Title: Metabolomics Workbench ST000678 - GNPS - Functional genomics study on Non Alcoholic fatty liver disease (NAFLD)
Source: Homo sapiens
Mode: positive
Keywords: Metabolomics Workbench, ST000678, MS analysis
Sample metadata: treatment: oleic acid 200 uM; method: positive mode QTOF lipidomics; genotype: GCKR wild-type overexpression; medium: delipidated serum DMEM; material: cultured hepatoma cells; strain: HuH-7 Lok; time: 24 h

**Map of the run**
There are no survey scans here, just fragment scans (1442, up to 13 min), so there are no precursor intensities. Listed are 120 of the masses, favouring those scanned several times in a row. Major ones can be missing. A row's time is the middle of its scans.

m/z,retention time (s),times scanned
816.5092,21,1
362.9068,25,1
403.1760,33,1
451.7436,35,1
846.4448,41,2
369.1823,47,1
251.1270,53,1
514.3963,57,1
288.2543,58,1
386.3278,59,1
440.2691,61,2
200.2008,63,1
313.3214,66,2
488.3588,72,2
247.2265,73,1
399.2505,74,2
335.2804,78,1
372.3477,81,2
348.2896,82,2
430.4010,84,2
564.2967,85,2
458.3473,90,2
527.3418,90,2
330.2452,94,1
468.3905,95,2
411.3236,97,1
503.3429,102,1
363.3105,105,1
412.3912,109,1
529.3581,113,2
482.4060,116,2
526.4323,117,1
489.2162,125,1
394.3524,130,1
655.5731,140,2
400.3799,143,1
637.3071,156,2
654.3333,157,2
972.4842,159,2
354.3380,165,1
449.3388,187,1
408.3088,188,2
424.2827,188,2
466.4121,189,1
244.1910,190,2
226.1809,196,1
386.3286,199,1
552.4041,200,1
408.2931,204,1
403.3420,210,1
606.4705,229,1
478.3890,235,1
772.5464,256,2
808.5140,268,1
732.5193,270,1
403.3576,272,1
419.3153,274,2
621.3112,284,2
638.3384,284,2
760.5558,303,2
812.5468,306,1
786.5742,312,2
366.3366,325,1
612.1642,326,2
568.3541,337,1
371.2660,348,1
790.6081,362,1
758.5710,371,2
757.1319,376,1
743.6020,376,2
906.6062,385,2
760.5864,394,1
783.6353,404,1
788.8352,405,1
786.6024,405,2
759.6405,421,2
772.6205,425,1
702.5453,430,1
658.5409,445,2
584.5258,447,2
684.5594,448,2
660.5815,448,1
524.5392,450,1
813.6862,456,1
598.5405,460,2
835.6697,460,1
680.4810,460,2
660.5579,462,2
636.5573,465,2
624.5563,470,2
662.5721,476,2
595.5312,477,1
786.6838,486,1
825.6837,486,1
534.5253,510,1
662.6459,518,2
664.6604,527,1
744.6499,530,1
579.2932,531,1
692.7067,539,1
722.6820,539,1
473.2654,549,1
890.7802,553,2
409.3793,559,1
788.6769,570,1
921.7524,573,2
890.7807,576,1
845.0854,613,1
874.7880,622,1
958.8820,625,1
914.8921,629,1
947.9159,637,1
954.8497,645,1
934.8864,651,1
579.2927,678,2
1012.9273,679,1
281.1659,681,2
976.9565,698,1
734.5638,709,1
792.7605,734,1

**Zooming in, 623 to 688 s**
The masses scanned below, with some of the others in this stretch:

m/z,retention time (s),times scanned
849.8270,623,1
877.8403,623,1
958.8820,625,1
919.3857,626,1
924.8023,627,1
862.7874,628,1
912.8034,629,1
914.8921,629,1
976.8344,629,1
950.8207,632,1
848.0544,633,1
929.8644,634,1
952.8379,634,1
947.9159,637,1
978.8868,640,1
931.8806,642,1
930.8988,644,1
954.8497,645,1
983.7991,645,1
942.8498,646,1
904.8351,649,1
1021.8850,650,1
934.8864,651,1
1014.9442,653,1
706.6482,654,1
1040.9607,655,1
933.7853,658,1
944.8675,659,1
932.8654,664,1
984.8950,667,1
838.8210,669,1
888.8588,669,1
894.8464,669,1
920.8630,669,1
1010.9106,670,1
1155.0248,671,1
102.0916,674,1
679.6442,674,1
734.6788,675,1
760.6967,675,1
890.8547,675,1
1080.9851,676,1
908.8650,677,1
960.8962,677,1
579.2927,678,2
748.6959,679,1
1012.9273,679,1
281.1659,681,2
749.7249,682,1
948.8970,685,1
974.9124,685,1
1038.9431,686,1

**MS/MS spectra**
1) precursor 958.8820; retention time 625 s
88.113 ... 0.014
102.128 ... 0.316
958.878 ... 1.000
Best ion formula, uncertain: C61H116NO6+.

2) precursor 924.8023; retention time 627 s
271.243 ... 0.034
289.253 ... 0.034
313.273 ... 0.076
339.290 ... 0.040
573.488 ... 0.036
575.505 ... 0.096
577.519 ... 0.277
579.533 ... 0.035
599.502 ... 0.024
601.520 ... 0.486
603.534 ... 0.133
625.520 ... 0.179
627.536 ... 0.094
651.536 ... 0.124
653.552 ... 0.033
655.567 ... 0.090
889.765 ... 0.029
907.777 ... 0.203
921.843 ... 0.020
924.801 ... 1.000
Lipid: TG 56:6 (C59H102O6, [M+NH4]+).
Peak assignments: 924.801 = precursor; 907.777 = C59H103O6+ (loss of NH3); 889.765 = C59H101O5+ (loss of H2O + NH3); 655.567 = C43H75O4+; 653.552 = C43H73O4+; 651.536 = C43H71O4+; 627.536 = C41H71O4+; 625.520 = C41H69O4+; 603.534 = C39H71O4+; 601.520 = C39H69O4+; 599.502 = C39H67O4+; 579.533 = C37H71O4+; 577.519 = C37H69O4+; 575.505 = C37H67O4+; 573.488 = C37H65O4+; 339.290 = C21H39O3+; 313.273 = C19H37O3+; 289.253 = C20H33O+; 271.243 = C20H31+

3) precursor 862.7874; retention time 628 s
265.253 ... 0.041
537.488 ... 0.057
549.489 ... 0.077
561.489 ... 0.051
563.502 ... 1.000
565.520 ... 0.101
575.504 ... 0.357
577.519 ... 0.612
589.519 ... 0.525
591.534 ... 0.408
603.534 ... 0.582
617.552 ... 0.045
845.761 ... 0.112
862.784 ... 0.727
[M+NH4]+ of TG 51:2, C54H100O6 (rule-based lipid annotation).
Peak assignments: 862.784 = precursor; 845.761 = C54H101O6+ (loss of NH3); 617.552 = C40H73O4+; 603.534 = C39H71O4+; 591.534 = C38H71O4+; 589.519 = C38H69O4+; 577.519 = C37H69O4+; 575.504 = C37H67O4+; 565.520 = C36H69O4+; 563.502 = C36H67O4+; 561.489 = C36H65O4+; 549.489 = C35H65O4+; 537.488 = C34H65O4+; 265.253 = C18H33O+

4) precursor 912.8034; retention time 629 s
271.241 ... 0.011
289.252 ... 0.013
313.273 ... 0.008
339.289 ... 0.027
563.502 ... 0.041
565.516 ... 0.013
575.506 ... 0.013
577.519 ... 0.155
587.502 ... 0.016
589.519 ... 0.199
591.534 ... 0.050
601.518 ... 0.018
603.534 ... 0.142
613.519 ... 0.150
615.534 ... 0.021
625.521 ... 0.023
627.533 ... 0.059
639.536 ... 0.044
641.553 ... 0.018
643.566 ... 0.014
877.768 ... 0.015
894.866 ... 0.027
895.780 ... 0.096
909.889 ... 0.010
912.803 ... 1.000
triacylglycerol; TG 55:5; C58H102O6; [M+NH4]+.
Peak assignments: 912.803 = precursor; 877.768 = C58H101O5+ (loss of H2O + NH3); 643.566 = C42H75O4+; 641.553 = C42H73O4+; 639.536 = C42H71O4+; 627.533 = C41H71O4+; 625.521 = C41H69O4+; 615.534 = C40H71O4+; 613.519 = C40H69O4+; 603.534 = C39H71O4+; 601.518 = C39H69O4+; 591.534 = C38H71O4+; 589.519 = C38H69O4+; 587.502 = C38H67O4+; 577.519 = C37H69O4+; 575.506 = C37H67O4+; 565.516 = C36H69O4+; 563.502 = C36H67O4+; 339.289 = C21H39O3+; 313.273 = C19H37O3+; 289.252 = C20H33O+; 271.241 = C20H31+

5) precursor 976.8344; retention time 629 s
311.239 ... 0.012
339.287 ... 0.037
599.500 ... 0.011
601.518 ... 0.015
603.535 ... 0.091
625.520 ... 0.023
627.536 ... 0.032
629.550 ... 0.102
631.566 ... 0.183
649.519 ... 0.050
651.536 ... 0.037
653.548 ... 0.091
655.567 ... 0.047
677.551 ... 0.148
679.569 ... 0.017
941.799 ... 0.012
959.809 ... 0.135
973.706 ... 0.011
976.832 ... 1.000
Level 3: TG 60:8 | C63H106O6 | [M+NH4]+. Only the total of carbons and double bonds is known.
Peak assignments: 976.832 = precursor; 959.809 = C63H107O6+ (loss of NH3); 941.799 = C63H105O5+ (loss of H2O + NH3); 679.569 = C45H75O4+; 677.551 = C45H73O4+; 655.567 = C43H75O4+; 653.548 = C43H73O4+; 651.536 = C43H71O4+; 649.519 = C43H69O4+; 631.566 = C41H75O4+; 629.550 = C41H73O4+; 627.536 = C41H71O4+; 625.520 = C41H69O4+; 603.535 = C39H71O4+; 601.518 = C39H69O4+; 599.500 = C39H67O4+

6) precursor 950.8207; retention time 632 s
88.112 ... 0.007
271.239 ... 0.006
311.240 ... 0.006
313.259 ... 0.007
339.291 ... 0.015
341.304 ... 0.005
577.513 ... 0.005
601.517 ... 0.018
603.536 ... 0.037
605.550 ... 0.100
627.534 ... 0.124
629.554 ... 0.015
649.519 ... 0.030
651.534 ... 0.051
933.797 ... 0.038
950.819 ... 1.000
Level 3: TG 58:7 | C61H104O6 | [M+NH4]+.
Peak assignments: 950.819 = precursor; 651.534 = C43H71O4+; 649.519 = C43H69O4+; 629.554 = C44H71NO+•; 627.534 = C41H71O4+; 605.550 = C39H73O4+; 603.536 = C39H71O4+; 601.517 = C39H69O4+; 341.304 = C21H41O3+; 339.291 = C21H39O3+; 88.112 = C5H14N+

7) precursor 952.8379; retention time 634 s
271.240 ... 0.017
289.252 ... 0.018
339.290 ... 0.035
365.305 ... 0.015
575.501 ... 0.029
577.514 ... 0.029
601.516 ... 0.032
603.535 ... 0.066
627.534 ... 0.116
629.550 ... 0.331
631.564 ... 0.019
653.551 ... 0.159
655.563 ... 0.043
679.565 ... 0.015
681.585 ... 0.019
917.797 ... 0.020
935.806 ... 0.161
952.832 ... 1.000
Lipid: TG 58:6 (C61H106O6, [M+NH4]+).
Peak assignments: 952.832 = precursor; 935.806 = C61H107O6+ (loss of NH3); 917.797 = C61H105O5+ (loss of H2O + NH3); 681.585 = C45H77O4+; 679.565 = C45H75O4+; 655.563 = C43H75O4+; 653.551 = C43H73O4+; 631.564 = C41H75O4+; 629.550 = C41H73O4+; 627.534 = C41H71O4+; 603.535 = C39H71O4+; 601.516 = C39H69O4+; 575.501 = C37H67O4+; 365.305 = C23H41O3+; 339.290 = C21H39O3+; 289.252 = C20H33O+; 271.240 = C20H31+

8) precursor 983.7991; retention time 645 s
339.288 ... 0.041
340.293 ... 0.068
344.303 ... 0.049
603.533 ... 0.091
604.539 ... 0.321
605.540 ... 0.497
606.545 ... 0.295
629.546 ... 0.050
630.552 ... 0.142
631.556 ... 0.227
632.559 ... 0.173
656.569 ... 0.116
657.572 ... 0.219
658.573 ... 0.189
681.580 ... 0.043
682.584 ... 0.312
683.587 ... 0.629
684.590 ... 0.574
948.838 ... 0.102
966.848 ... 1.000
Best ion formula, uncertain: C63H108NaO6+. This ion alone may not settle the call.

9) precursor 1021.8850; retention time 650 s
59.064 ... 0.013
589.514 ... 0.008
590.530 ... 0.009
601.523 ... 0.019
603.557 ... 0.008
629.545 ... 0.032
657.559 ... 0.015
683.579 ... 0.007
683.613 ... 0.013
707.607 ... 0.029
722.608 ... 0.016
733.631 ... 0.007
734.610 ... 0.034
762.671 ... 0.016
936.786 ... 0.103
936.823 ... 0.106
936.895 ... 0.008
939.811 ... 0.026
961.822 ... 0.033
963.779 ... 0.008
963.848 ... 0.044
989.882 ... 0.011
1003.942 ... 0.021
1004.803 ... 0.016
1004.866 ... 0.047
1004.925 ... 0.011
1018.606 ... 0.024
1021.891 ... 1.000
Best ion formula, uncertain: C65H117N2O6+. This ion alone may not settle the call.
Peak assignments: 1021.891 = precursor; 1004.866 = C65H114NO6+ (loss of NH3); 963.848 = C62H111N2O5+ (loss of C3H6O); 961.822 = C63H109O6+ (loss of C2H8N2); 936.786 = C59H104N2O6+•; 734.610 = C48H80NO4+; 733.631 = C46H85O6+; 722.608 = C47H80NO4+; 707.607 = C46H79N2O3+; 657.559 = C41H73N2O4+; 629.545 = C36H73N2O6+; 603.557 = C36H75O6+; 601.523 = C42H67NO+•; 590.530 = C41H68NO+; 589.514 = C33H69N2O6+

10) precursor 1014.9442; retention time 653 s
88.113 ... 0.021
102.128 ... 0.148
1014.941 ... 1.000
Best ion formula, uncertain: C65H124NO6+.

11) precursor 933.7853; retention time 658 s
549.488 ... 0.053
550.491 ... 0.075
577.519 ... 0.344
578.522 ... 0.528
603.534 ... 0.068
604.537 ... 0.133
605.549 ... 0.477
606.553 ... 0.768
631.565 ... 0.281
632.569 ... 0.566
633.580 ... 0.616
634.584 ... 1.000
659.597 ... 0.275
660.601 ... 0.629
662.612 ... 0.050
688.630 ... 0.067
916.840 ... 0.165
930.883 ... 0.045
Best ion formula, uncertain: C61H105O6+.

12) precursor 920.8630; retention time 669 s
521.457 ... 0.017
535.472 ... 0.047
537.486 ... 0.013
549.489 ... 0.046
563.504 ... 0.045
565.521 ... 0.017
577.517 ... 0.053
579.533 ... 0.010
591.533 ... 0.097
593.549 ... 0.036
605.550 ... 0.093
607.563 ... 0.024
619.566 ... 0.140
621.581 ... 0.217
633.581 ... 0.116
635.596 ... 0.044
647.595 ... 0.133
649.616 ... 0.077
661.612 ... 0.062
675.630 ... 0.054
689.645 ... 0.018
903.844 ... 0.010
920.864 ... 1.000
Level 3: TG 55:1 | C58H110O6 | [M+NH4]+. Only the total of carbons and double bonds is known.
Peak assignments: 920.864 = precursor; 689.645 = C45H85O4+; 675.630 = C44H83O4+; 661.612 = C43H81O4+; 649.616 = C42H81O4+; 647.595 = C42H79O4+; 635.596 = C41H79O4+; 633.581 = C41H77O4+; 621.581 = C40H77O4+; 619.566 = C40H75O4+; 607.563 = C39H75O4+; 605.550 = C39H73O4+; 593.549 = C38H73O4+; 591.533 = C38H71O4+; 579.533 = C37H71O4+; 577.517 = C37H69O4+; 565.521 = C36H69O4+; 563.504 = C36H67O4+; 549.489 = C35H65O4+; 537.486 = C34H65O4+; 535.472 = C34H63O4+; 521.457 = C33H61O4+

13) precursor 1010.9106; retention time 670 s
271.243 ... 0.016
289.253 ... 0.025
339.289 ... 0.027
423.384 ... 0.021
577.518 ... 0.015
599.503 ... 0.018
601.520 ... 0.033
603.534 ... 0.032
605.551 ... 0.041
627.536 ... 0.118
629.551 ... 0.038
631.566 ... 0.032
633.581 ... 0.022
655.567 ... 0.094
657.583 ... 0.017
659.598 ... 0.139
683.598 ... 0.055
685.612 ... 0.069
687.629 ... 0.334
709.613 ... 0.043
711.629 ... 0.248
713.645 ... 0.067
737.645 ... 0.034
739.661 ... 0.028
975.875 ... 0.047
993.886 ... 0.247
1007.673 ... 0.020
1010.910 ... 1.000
Lipid: TG 62:5 (C65H116O6, [M+NH4]+). Sum composition; the individual chains are not resolved.
Peak assignments: 1010.910 = precursor; 993.886 = C65H117O6+ (loss of NH3); 975.875 = C65H115O5+ (loss of H2O + NH3); 739.661 = C49H87O4+; 737.645 = C49H85O4+; 713.645 = C47H85O4+; 711.629 = C47H83O4+; 709.613 = C47H81O4+; 687.629 = C45H83O4+; 685.612 = C45H81O4+; 683.598 = C45H79O4+; 659.598 = C43H79O4+; 657.583 = C43H77O4+; 655.567 = C43H75O4+; 633.581 = C41H77O4+; 631.566 = C41H75O4+; 629.551 = C41H73O4+; 627.536 = C41H71O4+; 605.551 = C39H73O4+; 603.534 = C39H71O4+; 601.520 = C39H69O4+; 599.503 = C39H67O4+; 577.518 = C37H69O4+; 423.384 = C27H51O3+; 339.289 = C21H39O3+; 289.253 = C20H33O+; 271.243 = C20H31+

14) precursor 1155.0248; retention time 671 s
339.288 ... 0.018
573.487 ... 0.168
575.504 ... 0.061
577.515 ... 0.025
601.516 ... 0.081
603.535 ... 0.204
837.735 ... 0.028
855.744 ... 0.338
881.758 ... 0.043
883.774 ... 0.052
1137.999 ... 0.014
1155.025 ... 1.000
[M+NH4]+ of C73H132O8; a weak lead is CCCCCC=CCC=CCCCCCCCC(=O)OCC(COC(=O)CCCCCCCC=CCC=CCCCCC)OC(=O)CCCC(CCCCCCCCCCCCC)OC(=O)CCCCCCCCCCCCCCC or something close to it.

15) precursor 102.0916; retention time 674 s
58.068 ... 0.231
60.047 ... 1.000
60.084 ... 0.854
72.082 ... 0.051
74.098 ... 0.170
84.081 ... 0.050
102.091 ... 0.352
Best ion formula, uncertain: C5H12NO+.

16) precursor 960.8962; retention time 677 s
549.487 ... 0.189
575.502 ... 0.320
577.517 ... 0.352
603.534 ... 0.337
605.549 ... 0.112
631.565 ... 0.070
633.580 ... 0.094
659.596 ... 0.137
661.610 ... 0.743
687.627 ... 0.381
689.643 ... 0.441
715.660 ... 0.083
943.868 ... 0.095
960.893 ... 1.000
Level 3: TG 58:2 | C61H114O6 | [M+NH4]+.
Peak assignments: 960.893 = precursor; 943.868 = C61H115O6+ (loss of NH3); 715.660 = C47H87O4+; 689.643 = C45H85O4+; 687.627 = C45H83O4+; 661.610 = C43H81O4+; 659.596 = C43H79O4+; 633.580 = C41H77O4+; 631.565 = C41H75O4+; 605.549 = C39H73O4+; 603.534 = C39H71O4+; 577.517 = C37H69O4+; 575.502 = C37H67O4+; 549.487 = C35H65O4+

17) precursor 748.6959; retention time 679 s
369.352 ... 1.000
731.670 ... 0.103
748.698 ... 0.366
Lipid: CE 24:3 (C51H86O2, [M+NH4]+).
Peak assignments: 748.698 = precursor; 731.670 = C51H87O2+ (loss of NH3); 369.352 = C27H45+

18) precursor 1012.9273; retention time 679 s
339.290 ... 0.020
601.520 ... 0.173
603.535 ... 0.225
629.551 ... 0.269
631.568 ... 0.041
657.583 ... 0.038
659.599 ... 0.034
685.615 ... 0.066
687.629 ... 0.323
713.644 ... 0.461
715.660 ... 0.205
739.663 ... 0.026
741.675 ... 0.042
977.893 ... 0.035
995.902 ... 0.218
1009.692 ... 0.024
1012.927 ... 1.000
Lipid: TG 62:4 (C65H118O6, [M+NH4]+).
Peak assignments: 1012.927 = precursor; 995.902 = C65H119O6+ (loss of NH3); 977.893 = C65H117O5+ (loss of H2O + NH3); 741.675 = C49H89O4+; 739.663 = C49H87O4+; 715.660 = C47H87O4+; 713.644 = C47H85O4+; 687.629 = C45H83O4+; 685.615 = C45H81O4+; 659.599 = C43H79O4+; 657.583 = C43H77O4+; 631.568 = C41H75O4+; 629.551 = C41H73O4+; 603.535 = C39H71O4+; 601.520 = C39H69O4+; 339.290 = C21H39O3+

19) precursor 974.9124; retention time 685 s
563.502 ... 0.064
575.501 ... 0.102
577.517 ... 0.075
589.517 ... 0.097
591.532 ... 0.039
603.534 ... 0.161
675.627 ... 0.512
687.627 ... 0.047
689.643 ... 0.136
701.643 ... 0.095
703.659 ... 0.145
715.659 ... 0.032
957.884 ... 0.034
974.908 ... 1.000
triacylglycerol; TG 59:2; C62H116O6; [M+NH4]+.
Peak assignments: 974.908 = precursor; 957.884 = C62H117O6+ (loss of NH3); 715.659 = C47H87O4+; 703.659 = C46H87O4+; 701.643 = C46H85O4+; 689.643 = C45H85O4+; 687.627 = C45H83O4+; 675.627 = C44H83O4+; 603.534 = C39H71O4+; 591.532 = C38H71O4+; 589.517 = C38H69O4+; 577.517 = C37H69O4+; 575.501 = C37H67O4+; 563.502 = C36H67O4+

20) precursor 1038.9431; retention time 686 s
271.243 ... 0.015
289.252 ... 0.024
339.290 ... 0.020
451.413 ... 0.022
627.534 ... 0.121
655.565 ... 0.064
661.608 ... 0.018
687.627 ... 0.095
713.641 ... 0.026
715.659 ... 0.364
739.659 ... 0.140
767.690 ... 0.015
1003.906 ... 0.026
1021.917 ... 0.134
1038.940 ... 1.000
Best ion formula, uncertain: C67H124NO6+.
Peak assignments: 1038.940 = precursor; 1021.917 = C67H121O6+ (loss of NH3); 1003.906 = C67H119O5+ (loss of H2O + NH3); 767.690 = C51H91O4+; 739.659 = C49H87O4+; 715.659 = C47H87O4+; 713.641 = C47H85O4+; 687.627 = C45H83O4+; 655.565 = C43H75O4+; 627.534 = C41H71O4+; 451.413 = C29H55O3+; 339.290 = C21H39O3+; 289.252 = C20H33O+; 271.243 = C20H31+

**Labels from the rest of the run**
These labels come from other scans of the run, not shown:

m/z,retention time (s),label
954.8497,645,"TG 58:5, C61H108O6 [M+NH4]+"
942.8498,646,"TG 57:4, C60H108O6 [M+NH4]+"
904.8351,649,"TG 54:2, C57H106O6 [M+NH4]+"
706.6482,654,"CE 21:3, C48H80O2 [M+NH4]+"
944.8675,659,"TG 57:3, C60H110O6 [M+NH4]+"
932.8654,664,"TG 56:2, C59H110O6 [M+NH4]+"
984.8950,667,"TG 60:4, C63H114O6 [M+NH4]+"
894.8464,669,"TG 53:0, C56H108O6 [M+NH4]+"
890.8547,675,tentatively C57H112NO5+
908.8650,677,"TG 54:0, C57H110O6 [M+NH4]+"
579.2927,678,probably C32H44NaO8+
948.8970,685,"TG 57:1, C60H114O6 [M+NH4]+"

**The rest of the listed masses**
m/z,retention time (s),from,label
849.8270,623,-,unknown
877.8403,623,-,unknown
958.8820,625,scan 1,tentatively C61H116NO6+
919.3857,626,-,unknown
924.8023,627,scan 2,"TG 56:6, C59H102O6 [M+NH4]+"
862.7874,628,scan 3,"TG 51:2, C54H100O6 [M+NH4]+"
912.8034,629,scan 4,"TG 55:5, C58H102O6 [M+NH4]+"
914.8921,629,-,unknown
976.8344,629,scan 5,"TG 60:8, C63H106O6 [M+NH4]+"
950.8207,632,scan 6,"TG 58:7, C61H104O6 [M+NH4]+"
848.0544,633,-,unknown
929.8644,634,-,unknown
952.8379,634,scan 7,"TG 58:6, C61H106O6 [M+NH4]+"
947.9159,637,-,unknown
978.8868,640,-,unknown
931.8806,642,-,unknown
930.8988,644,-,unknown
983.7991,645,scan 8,tentatively C63H108NaO6+
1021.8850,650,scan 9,tentatively C65H117N2O6+
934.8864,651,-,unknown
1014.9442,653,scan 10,tentatively C65H124NO6+
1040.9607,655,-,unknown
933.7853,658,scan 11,tentatively C61H105O6+
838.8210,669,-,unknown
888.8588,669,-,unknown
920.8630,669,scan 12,"TG 55:1, C58H110O6 [M+NH4]+"
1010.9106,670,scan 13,"TG 62:5, C65H116O6 [M+NH4]+"
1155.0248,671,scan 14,"tentatively CCCCCC=CCC=CCCCCCCCC(=O)OCC(COC(=O)CCCCCCCC=CCC=CCCCCC)OC(=O)CCCC(CCCCCCCCCCCCC)OC(=O)CCCCCCCCCCCCCCC or an isomer, C73H132O8 [M+NH4]+"
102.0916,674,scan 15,tentatively C5H12NO+
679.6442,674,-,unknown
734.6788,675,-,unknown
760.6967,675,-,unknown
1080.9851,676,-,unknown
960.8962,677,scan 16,"TG 58:2, C61H114O6 [M+NH4]+"
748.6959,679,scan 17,"CE 24:3, C51H86O2 [M+NH4]+"
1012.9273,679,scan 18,"TG 62:4, C65H118O6 [M+NH4]+"
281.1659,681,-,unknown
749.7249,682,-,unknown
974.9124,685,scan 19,"TG 59:2, C62H116O6 [M+NH4]+"
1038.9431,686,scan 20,tentatively C67H124NO6+